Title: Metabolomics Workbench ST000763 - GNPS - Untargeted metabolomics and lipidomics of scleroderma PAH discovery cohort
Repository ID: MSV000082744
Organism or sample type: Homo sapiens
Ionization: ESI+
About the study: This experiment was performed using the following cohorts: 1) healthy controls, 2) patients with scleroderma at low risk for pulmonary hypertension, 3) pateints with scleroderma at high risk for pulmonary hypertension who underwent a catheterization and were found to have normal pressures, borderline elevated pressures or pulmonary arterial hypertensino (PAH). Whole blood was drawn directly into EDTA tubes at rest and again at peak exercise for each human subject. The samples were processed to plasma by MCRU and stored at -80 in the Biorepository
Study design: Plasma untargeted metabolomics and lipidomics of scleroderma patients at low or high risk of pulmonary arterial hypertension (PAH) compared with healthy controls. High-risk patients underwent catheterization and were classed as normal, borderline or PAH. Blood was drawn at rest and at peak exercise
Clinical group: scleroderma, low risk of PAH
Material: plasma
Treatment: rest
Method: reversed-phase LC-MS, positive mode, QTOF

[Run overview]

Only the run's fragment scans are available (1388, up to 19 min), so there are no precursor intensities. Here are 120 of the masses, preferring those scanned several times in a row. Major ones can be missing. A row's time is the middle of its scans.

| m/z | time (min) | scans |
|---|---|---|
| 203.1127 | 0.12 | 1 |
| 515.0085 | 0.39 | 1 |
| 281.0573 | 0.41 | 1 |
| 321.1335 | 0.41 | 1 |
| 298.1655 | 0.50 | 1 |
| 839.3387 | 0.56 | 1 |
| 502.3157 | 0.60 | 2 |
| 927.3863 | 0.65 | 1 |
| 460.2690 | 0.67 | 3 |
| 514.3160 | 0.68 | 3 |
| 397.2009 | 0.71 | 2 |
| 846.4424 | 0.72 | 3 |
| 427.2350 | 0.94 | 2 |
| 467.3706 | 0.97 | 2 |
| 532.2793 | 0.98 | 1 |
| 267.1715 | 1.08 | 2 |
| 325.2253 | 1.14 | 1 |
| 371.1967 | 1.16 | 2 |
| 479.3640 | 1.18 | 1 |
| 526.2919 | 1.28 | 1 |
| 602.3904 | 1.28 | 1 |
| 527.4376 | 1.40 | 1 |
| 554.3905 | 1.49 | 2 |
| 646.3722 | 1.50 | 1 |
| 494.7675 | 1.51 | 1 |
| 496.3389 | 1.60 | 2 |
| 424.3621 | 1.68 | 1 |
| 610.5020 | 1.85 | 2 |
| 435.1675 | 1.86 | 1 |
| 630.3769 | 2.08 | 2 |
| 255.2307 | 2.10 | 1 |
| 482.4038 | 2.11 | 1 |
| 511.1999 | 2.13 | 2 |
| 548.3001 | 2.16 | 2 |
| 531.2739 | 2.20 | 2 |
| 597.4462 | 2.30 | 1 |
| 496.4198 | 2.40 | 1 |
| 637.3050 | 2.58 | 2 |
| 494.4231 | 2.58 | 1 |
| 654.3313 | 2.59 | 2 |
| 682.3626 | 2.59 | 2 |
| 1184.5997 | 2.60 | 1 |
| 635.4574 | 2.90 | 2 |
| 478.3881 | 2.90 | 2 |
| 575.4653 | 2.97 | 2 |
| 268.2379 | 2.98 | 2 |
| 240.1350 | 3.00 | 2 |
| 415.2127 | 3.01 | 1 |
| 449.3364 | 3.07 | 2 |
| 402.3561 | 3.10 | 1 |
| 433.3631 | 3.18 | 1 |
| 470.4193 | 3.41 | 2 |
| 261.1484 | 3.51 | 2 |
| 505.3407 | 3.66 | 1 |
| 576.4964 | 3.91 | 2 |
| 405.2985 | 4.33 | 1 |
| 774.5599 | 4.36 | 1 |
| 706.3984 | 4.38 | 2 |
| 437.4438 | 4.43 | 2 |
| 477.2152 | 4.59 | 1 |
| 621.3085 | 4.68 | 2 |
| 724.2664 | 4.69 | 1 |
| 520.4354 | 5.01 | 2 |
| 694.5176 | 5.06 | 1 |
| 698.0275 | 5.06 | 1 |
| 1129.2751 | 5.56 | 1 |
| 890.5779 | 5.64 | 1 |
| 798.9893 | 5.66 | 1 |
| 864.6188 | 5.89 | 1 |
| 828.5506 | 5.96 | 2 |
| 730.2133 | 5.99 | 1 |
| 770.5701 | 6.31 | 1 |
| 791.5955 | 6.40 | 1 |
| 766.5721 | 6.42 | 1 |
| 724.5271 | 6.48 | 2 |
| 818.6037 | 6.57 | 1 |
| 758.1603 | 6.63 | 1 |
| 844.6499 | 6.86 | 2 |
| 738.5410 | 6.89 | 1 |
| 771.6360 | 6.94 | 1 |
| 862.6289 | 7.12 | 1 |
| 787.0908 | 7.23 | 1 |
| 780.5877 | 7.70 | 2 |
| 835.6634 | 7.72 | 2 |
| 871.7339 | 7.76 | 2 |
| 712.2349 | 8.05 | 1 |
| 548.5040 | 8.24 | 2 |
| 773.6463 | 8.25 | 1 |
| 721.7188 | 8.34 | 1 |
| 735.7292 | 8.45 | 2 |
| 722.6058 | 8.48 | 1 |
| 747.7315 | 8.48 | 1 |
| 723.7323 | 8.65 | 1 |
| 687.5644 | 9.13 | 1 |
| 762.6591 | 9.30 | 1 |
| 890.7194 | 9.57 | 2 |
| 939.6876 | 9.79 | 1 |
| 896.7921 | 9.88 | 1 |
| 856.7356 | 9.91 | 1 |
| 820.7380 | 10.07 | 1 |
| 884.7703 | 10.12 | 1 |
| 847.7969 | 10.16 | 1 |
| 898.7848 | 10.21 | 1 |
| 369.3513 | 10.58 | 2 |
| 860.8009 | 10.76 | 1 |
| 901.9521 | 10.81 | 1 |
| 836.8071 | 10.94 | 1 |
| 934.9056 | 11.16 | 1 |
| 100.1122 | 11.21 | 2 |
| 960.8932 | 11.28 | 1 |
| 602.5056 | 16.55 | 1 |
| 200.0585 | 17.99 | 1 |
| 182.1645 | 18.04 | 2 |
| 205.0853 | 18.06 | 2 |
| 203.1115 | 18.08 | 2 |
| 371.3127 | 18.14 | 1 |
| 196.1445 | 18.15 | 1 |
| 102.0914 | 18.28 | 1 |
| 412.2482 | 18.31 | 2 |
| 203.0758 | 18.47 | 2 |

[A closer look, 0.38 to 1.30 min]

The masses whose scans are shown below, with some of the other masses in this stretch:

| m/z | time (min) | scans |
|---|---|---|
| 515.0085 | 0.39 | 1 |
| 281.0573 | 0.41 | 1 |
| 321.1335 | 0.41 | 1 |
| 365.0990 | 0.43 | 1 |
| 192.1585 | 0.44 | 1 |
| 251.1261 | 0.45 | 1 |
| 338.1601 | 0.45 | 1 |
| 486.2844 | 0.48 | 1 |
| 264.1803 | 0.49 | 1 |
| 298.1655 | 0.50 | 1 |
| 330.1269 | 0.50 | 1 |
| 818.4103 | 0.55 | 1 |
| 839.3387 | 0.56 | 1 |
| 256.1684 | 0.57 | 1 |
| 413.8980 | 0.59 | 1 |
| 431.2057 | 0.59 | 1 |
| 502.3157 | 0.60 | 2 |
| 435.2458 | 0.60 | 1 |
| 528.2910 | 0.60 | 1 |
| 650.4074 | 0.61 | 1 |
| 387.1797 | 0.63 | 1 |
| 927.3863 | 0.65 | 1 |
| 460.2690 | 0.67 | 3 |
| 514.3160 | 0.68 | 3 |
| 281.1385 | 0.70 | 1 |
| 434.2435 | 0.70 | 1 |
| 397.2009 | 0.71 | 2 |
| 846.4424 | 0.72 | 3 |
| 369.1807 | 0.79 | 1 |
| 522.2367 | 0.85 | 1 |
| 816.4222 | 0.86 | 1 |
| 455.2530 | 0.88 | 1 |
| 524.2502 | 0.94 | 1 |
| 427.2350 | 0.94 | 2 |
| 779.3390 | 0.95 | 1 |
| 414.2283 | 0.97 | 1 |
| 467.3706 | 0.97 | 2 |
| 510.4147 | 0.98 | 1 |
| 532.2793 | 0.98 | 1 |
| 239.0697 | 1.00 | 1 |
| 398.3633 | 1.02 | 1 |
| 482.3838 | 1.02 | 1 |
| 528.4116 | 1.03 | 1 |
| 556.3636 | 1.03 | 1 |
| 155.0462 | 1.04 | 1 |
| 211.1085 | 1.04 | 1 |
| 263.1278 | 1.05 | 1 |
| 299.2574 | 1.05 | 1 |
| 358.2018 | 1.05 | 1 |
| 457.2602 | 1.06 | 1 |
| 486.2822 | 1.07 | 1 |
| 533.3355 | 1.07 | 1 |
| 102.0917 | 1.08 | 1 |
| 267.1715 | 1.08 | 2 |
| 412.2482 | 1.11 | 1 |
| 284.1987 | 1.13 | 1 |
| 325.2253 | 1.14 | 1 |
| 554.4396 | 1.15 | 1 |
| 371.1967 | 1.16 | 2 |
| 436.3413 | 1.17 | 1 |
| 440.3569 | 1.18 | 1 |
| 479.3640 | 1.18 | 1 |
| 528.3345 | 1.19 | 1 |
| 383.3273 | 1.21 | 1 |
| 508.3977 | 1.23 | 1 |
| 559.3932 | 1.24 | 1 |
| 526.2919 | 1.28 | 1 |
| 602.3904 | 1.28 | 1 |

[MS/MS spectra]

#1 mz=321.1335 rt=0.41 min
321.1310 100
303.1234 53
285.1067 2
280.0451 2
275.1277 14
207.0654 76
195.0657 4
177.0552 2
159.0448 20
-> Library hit: mycophenolic acid; C17H20O6; [M+H]+; COc1c(C)c2c(c(O)c1CC=C(C)CCC(=O)O)C(=O)OC2.
Fragment ions:
321.1310 = C17H21O6+ precursor
303.1234 = C17H19O5+ (loss of H2O)
275.1277 = C16H19O4+ (loss of CH2O2)
207.0654 = C11H11O4+ (piece *Cc1c(O)c2c(c(C)c1OC)COC2=O)
195.0657 = C10H11O4+ (piece *c1c(O)c2c(c(C)c1OC)COC2=O)
159.0448 = C10H7O2+

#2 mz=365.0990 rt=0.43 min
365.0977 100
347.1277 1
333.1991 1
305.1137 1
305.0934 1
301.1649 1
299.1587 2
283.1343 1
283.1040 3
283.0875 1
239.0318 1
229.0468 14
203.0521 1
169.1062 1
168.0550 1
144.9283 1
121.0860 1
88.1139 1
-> Elutes with scan 1, and the two masses fit one molecule, C17H20O6, as [M+H]+ there and [M+2Na-H]+ here. From this scan alone: Best ion formula, uncertain: C19H18NaO6+. (p = 0.80).
Fragment ions:
365.0977 = C19H18NaO6+ precursor
239.0318 = C12H8NaO4+
229.0468 = C11H10NaO4+

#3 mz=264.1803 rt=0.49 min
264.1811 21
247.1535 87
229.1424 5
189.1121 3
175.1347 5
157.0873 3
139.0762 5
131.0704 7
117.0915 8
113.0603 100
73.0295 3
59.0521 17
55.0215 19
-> Likely formula C12H22O5 ([M+NH4]+, ion C12H26NO5+). (p = 0.74).
Fragment ions:
264.1811 = C12H26NO5+ precursor
247.1535 = C12H23O5+ (loss of NH3)
229.1424 = C12H21O4+ (loss of H2O + NH3)
139.0762 = C8H11O2+
131.0704 = C6H11O3+
117.0915 = C6H13O2+
113.0603 = C6H9O2+

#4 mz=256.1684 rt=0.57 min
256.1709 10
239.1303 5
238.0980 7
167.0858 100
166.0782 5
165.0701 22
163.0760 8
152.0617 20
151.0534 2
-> Ion formula C17H22NO+; adduct and structure open. (p = 1.00). Likely class: Benzene and substituted derivatives.
Fragment ions:
256.1709 = C17H22NO+ precursor
167.0858 = C13H11+ (loss of C4H11NO)
152.0617 = C12H8+•

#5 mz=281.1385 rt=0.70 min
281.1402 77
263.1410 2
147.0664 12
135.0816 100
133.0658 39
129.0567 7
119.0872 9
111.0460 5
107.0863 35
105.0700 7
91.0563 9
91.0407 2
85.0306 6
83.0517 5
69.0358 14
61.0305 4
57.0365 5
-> Ion formula C15H21O5+; adduct and structure open. (p = 0.99).
Fragment ions:
281.1402 = C15H21O5+ precursor
147.0664 = C6H11O4+
135.0816 = C9H11O+
133.0658 = C9H9O+
107.0863 = C8H11+
105.0700 = C8H9+

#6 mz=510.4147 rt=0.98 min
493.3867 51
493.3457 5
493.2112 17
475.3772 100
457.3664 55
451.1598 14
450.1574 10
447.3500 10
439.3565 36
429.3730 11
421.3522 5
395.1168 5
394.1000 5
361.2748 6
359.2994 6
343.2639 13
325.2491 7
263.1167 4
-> Candidate ion formulas, none certain: C30H56NO5+, score 0.90. Top candidate: [M+NH4]+ of C30H52O5. Under C30H56NO5+: assigned ions: 493.3867 C30H53O5+, 475.3772 C30H51O4+, 457.3664 C30H49O3+, 447.3500 C28H47O4+, 439.3565 C30H47O2+, 429.3730 C29H49O2+. Neutral losses: H2O + NH3 to 475.3772.

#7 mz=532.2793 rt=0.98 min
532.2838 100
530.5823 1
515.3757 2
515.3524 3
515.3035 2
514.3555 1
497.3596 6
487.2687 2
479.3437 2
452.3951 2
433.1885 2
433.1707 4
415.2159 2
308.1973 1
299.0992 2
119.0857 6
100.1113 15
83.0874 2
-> Small ions: 119.0857 C9H11+, 100.1113 C6H14N+.

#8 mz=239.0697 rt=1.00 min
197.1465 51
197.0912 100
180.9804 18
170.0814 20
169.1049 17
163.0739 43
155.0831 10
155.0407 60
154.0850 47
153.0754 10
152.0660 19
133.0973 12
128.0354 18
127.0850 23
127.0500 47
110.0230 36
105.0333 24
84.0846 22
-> Best ion formula, uncertain: C15H11O3+. The call may need more than this one scan.

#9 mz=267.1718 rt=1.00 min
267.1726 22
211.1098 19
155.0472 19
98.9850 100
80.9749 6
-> C12H27O4P, seen as [M+H]+; assigned to Tributyl phosphate, CCCCOP(=O)(OCCCC)OCCCC. (p = 0.92). Likely class: Organic phosphoric acids and derivatives.
Ranked candidates for C12H27O4P [M+H]+:
Tributyl phosphate, CCCCOP(=O)(OCCCC)OCCCC, p=92%
other, p=8%
Fragment ions:
267.1726 = C12H28O4P+ precursor
211.1098 = C8H20O4P+ (piece *OP(=O)(OCCCC)OCCCC)
155.0472 = C4H12O4P+
98.9850 = H4O4P+

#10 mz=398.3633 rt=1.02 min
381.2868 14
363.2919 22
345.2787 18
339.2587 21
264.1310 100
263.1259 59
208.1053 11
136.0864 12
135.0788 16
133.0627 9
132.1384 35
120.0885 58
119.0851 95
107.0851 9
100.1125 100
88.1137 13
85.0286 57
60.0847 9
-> Best ion formula, uncertain: C24H48NO3+.

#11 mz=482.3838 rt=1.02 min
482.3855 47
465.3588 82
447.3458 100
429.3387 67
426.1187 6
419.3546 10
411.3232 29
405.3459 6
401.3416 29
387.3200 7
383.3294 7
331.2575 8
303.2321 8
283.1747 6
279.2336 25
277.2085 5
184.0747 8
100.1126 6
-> Ion formula C28H52NO5+; adduct and structure open. (p = 0.93).
Fragment ions:
482.3855 = C28H52NO5+ precursor
465.3588 = C28H49O5+ (loss of NH3)
447.3458 = C28H47O4+ (loss of H2O + NH3)
429.3387 = C28H45O3+ (loss of 2 H2O + NH3)
419.3546 = C27H47O3+ (loss of CH5NO2)
401.3416 = C27H45O2+
383.3294 = C27H43O+
279.2336 = C18H31O2+
184.0747 = C12H10NO+

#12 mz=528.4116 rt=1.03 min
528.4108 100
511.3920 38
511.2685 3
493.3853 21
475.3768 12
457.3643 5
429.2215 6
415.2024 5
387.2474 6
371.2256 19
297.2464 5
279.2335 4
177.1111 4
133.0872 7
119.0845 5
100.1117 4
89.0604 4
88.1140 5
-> Ion formula C26H58NO9+; adduct and structure open. A better scan would help confirm this.

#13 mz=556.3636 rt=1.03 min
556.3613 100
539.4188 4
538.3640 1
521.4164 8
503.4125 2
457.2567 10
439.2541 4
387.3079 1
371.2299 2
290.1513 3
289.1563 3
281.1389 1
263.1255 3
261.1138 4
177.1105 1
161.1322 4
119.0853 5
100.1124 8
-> Best ion formula, uncertain: C33H50NO6+. The call may need more than this one scan. (p = 0.55).
Ranked candidates for C33H49NO6 [M+H]+:
Tyr-DCA, CC(CCC(=O)NC(Cc1ccc(O)cc1)C(=O)O)C1CCC2C3CCC4CC(O)CCC4(C)C3CC(O)C12C, p=23%
Tyr-CDCA, CC(CCC(=O)NC(Cc1ccc(O)cc1)C(=O)O)C1CCC2C3C(O)CC4CC(O)CCC4(C)C3CCC12C, p=4%
other, p=73%
Fragment ions:
556.3613 = C33H50NO6+ precursor
457.2567 = C27H37O6+ (loss of C6H13N)
371.2299 = C19H33NO6+•
290.1513 = C17H22O4+•
281.1389 = C15H21O5+
261.1138 = C15H17O4+
161.1322 = C12H17+
119.0853 = C9H11+
100.1124 = C6H14N+

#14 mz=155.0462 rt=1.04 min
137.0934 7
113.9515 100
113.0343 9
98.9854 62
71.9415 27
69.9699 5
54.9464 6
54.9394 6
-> Likely inorganic or metal-containing ion. Possibly formed in the source. (p = 0.80)

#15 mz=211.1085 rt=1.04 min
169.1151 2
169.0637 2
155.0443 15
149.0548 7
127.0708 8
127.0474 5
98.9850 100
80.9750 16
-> Likely formula C8H19O4P ([M+H]+, ion C8H20O4P+). (p = 0.91). Likely class: Organic phosphoric acids and derivatives. A better scan would help confirm this.
Ranked candidates for C8H19O4P [M+H]+:
Di-n-butyl phosphate, CCCCOP(=O)(O)OCCCC, p=12%
other, p=88%
Fragment ions:
98.9850 = H4O4P+

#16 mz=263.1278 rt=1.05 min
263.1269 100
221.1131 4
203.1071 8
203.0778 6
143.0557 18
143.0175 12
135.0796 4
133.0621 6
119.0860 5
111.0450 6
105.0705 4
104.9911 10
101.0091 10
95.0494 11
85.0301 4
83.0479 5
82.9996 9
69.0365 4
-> Ion formula C15H19O4+; adduct and structure open.

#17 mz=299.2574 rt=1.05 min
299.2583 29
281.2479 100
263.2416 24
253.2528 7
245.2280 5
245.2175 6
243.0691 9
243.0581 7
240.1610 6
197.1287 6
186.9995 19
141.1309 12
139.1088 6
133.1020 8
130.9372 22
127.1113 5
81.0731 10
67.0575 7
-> Ion formula C18H35O3+; adduct and structure open. A better scan would help confirm this. (p = 0.93).
Ranked candidates for C18H34O3 [M+H]+:
FA 18:1+1O, CCCCCCCCC1OC1CCCCCCCC(=O)O, p=23%
10-Oxooctadecanoic acid, CCCCCCCCC(=O)CCCCCCCCC(=O)O, p=14%
4-Oxooctadecanoic acid, CCCCCCCCCCCCCCC(=O)CCC(=O)O, p=3%
other, p=60%
Fragment ions:
299.2583 = C18H35O3+ precursor
281.2479 = C18H33O2+ (loss of H2O)
253.2528 = C17H33O+ (loss of CH2O2)
245.2280 = C18H29+ (loss of 3 H2O)
133.1020 = C10H13+
127.1113 = C8H15O+

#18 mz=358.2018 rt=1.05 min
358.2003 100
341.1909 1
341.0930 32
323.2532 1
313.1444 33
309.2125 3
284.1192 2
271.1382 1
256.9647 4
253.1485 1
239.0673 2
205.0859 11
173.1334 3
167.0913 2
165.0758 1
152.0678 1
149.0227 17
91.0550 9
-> Neutral losses: C2H7N to 313.1444. Small ions: 173.1334 C13H17+, 91.0550 C7H7+.

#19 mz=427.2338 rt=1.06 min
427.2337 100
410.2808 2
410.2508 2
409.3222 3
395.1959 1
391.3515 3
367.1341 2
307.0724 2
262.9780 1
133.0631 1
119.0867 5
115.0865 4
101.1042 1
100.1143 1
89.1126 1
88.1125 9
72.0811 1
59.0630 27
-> Small ions: 119.0867 C9H11+, 115.0865 C5H11N2O+, 88.1125 C5H14N+, 72.0811 C4H10N+.

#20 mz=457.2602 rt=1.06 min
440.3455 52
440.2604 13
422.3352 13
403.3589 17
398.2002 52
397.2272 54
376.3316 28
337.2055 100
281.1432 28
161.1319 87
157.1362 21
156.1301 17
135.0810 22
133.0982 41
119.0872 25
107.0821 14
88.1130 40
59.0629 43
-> Best ion formula, uncertain: C25H34FN4O3+. A better scan would help confirm this. (p = 0.76).
Fragment ions:
440.2604 = C25H33FN4O2+•
398.2002 = C23H27FN2O3+•
397.2272 = C24H30FN2O2+ (loss of CH4N2O)
161.1319 = C12H17+
133.0982 = C5H13N2O2+
119.0872 = C6H12FO+
107.0821 = C3H11N2O2+
88.1130 = C5H14N+

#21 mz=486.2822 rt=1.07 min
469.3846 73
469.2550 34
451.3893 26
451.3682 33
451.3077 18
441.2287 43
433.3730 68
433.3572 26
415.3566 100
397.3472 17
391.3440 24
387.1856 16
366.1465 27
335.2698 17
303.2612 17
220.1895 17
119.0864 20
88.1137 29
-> Neutral losses: NH3 to 469.2550. Small ions: 119.0864 C9H11+.

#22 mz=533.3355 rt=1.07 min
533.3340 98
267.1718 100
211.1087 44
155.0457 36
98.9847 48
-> Comes out with scan 9, and the two masses fit one molecule, C12H27O4P, as [M+H]+ there and [2M+H]+ here. So this ion is probably C24H55O8P2+.
Fragment ions:
533.3340 = C24H55O8P2+ precursor
267.1718 = C12H28O4P+
211.1087 = C8H20O4P+
98.9847 = H4O4P+

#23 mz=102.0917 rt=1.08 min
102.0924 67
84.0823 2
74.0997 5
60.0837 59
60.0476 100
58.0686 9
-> Best ion formula, uncertain: C5H12NO+.

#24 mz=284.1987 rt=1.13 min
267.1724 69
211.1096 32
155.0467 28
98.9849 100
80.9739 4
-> Comes out with scan 9, and the two masses fit one molecule, C12H27O4P, as [M+H]+ there and [M+NH4]+ here. C12H27O4P, seen as [M+NH4]+; assigned to Tributyl phosphate, CCCCOP(=O)(OCCCC)OCCCC. (p = 0.96).
Ranked candidates for C12H27O4P [M+NH4]+:
Tributyl phosphate, CCCCOP(=O)(OCCCC)OCCCC, p=96%
other, p=4%
Fragment ions:
267.1724 = C12H28O4P+ (loss of NH3)
211.1096 = C8H20O4P+ (piece *OP(=O)(OCCCC)OCCCC)
155.0467 = C4H12O4P+
98.9849 = H4O4P+
80.9739 = H2O3P+

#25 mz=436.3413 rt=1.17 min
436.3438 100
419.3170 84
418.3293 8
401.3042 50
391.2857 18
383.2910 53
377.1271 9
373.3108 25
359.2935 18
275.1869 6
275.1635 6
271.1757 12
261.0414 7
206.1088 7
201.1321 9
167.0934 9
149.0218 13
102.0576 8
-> Ion formula C26H46NO4+; adduct and structure open. (p = 0.98).
Ranked candidates for C26H42O4 [M+NH4]+:
CC(=O)OC1CCC2(C)C(CCC3C2CCC2(C)C(C(C)CCC(=O)O)CCC32)C1, p=7%
CCC1C(=O)C2C3CCC(C(C)CCC(=O)O)C3(C)CCC2C2(C)CCC(O)CC12, p=4%
CC(C)CCCC(C)C1CCC2C3C=C(C(=O)O)C(C)(CCC(=O)O)C3CCC12C, p=3%
CC(=O)C1CC(O)CC2CCC3C4CCC(C(C)CCC(=O)O)C4(C)CCC3C21C, p=3%
C=C(C)C1CCC2C(CCC3(C)C(C(C)CCC(=O)O)CCC23)C1(C)CCC(=O)O, p=3%
other, p=80%
Fragment ions:
436.3438 = C26H46NO4+ precursor
419.3170 = C26H43O4+ (loss of NH3)
418.3293 = C26H44NO3+ (loss of H2O)
401.3042 = C26H41O3+ (loss of H2O + NH3)
391.2857 = C24H39O4+ (loss of C2H7N)
373.3108 = C25H41O2+ (loss of CH5NO2)
359.2935 = C24H39O2+ (loss of C2H7NO2)
167.0934 = C9H13NO2+•

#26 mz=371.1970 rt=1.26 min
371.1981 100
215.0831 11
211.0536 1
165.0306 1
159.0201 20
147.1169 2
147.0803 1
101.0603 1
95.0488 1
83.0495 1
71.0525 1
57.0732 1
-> Likely metal adduct ion. (p = 0.51)

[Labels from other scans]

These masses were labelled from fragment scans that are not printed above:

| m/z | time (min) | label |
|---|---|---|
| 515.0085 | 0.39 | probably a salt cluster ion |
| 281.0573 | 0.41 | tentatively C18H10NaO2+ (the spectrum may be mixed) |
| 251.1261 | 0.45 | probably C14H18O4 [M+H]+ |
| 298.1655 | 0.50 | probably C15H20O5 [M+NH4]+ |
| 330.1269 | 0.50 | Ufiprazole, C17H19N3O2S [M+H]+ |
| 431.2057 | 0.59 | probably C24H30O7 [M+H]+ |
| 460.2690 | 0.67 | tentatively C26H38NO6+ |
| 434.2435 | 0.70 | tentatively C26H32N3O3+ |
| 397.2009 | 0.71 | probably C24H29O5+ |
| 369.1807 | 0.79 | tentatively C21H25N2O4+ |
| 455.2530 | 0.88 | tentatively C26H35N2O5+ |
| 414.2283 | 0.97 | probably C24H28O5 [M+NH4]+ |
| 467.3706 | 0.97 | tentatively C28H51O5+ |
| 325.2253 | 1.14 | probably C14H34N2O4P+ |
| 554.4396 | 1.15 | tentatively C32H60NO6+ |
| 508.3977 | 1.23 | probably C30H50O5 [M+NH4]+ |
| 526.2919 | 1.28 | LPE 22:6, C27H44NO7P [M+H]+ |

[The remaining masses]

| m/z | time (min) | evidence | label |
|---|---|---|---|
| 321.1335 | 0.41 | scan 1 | putatively mycophenolic acid, C17H20O6 [M+H]+ |
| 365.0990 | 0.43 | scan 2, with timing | tentatively C19H18NaO6+, though it may just be [M+2Na-H]+ of the molecule that gives 321.1335 (putatively mycophenolic acid) |
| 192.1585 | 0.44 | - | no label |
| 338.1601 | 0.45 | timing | probably [M+NH4]+ of the molecule that gives 321.1335 (putatively mycophenolic acid) |
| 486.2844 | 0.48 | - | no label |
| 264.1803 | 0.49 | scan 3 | probably C12H22O5 [M+NH4]+ |
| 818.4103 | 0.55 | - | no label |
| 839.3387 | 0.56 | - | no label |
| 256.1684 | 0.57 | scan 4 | C17H22NO+ |
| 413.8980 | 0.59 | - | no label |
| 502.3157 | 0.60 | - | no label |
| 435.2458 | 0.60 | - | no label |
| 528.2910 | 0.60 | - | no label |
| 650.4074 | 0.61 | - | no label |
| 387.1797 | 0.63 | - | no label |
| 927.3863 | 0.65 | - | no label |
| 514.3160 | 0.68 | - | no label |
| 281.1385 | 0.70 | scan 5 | C15H21O5+ |
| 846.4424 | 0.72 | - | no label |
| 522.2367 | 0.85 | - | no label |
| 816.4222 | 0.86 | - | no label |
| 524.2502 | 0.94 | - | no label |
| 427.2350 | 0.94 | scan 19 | no label |
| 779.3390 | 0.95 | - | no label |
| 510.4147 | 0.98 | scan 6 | no label |
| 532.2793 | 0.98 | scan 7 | no label |
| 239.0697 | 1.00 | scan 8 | tentatively C15H11O3+ |
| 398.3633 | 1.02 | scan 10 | tentatively C24H48NO3+ |
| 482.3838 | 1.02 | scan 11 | C28H52NO5+ |
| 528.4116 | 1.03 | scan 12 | probably C26H58NO9+ |
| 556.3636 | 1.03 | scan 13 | tentatively C33H50NO6+ |
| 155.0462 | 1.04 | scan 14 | probably an inorganic or metal-containing ion |
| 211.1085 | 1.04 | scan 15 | probably C8H19O4P [M+H]+ |
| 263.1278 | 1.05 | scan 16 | probably C15H19O4+ |
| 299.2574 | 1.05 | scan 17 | probably C18H35O3+ |
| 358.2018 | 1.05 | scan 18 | no label |
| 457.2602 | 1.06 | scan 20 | tentatively C25H34FN4O3+ |
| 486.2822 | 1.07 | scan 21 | no label |
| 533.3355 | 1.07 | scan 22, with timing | probably [2M+H]+ of the molecule that gives 267.1715 (Tributyl phosphate), usually a lab contaminant |
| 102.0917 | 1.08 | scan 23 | tentatively C5H12NO+ |
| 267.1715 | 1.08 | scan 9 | Tributyl phosphate, C12H27O4P [M+H]+, usually a lab contaminant |
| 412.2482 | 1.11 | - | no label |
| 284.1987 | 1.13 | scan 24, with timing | probably [M+NH4]+ of the molecule that gives 267.1715 (Tributyl phosphate), usually a lab contaminant |
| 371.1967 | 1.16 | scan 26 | probably a metal adduct ion |
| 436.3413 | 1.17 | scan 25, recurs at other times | C26H46NO4+ (perhaps background, or a peak's tail) |
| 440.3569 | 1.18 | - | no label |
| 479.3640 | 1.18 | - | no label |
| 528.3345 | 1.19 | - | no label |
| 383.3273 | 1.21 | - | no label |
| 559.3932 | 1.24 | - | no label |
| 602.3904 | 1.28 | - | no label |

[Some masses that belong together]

- At 0.41 min, 2 masses probably come from one molecule, putatively mycophenolic acid (C17H20O6): 321.1335 [M+H]+ and 338.1601 [M+NH4]+.
- At 1.08 min, 3 masses probably come from one molecule, Tributyl phosphate (C12H27O4P), usually a lab contaminant: 267.1715 [M+H]+, 284.1987 [M+NH4]+ and 533.3355 [2M+H]+.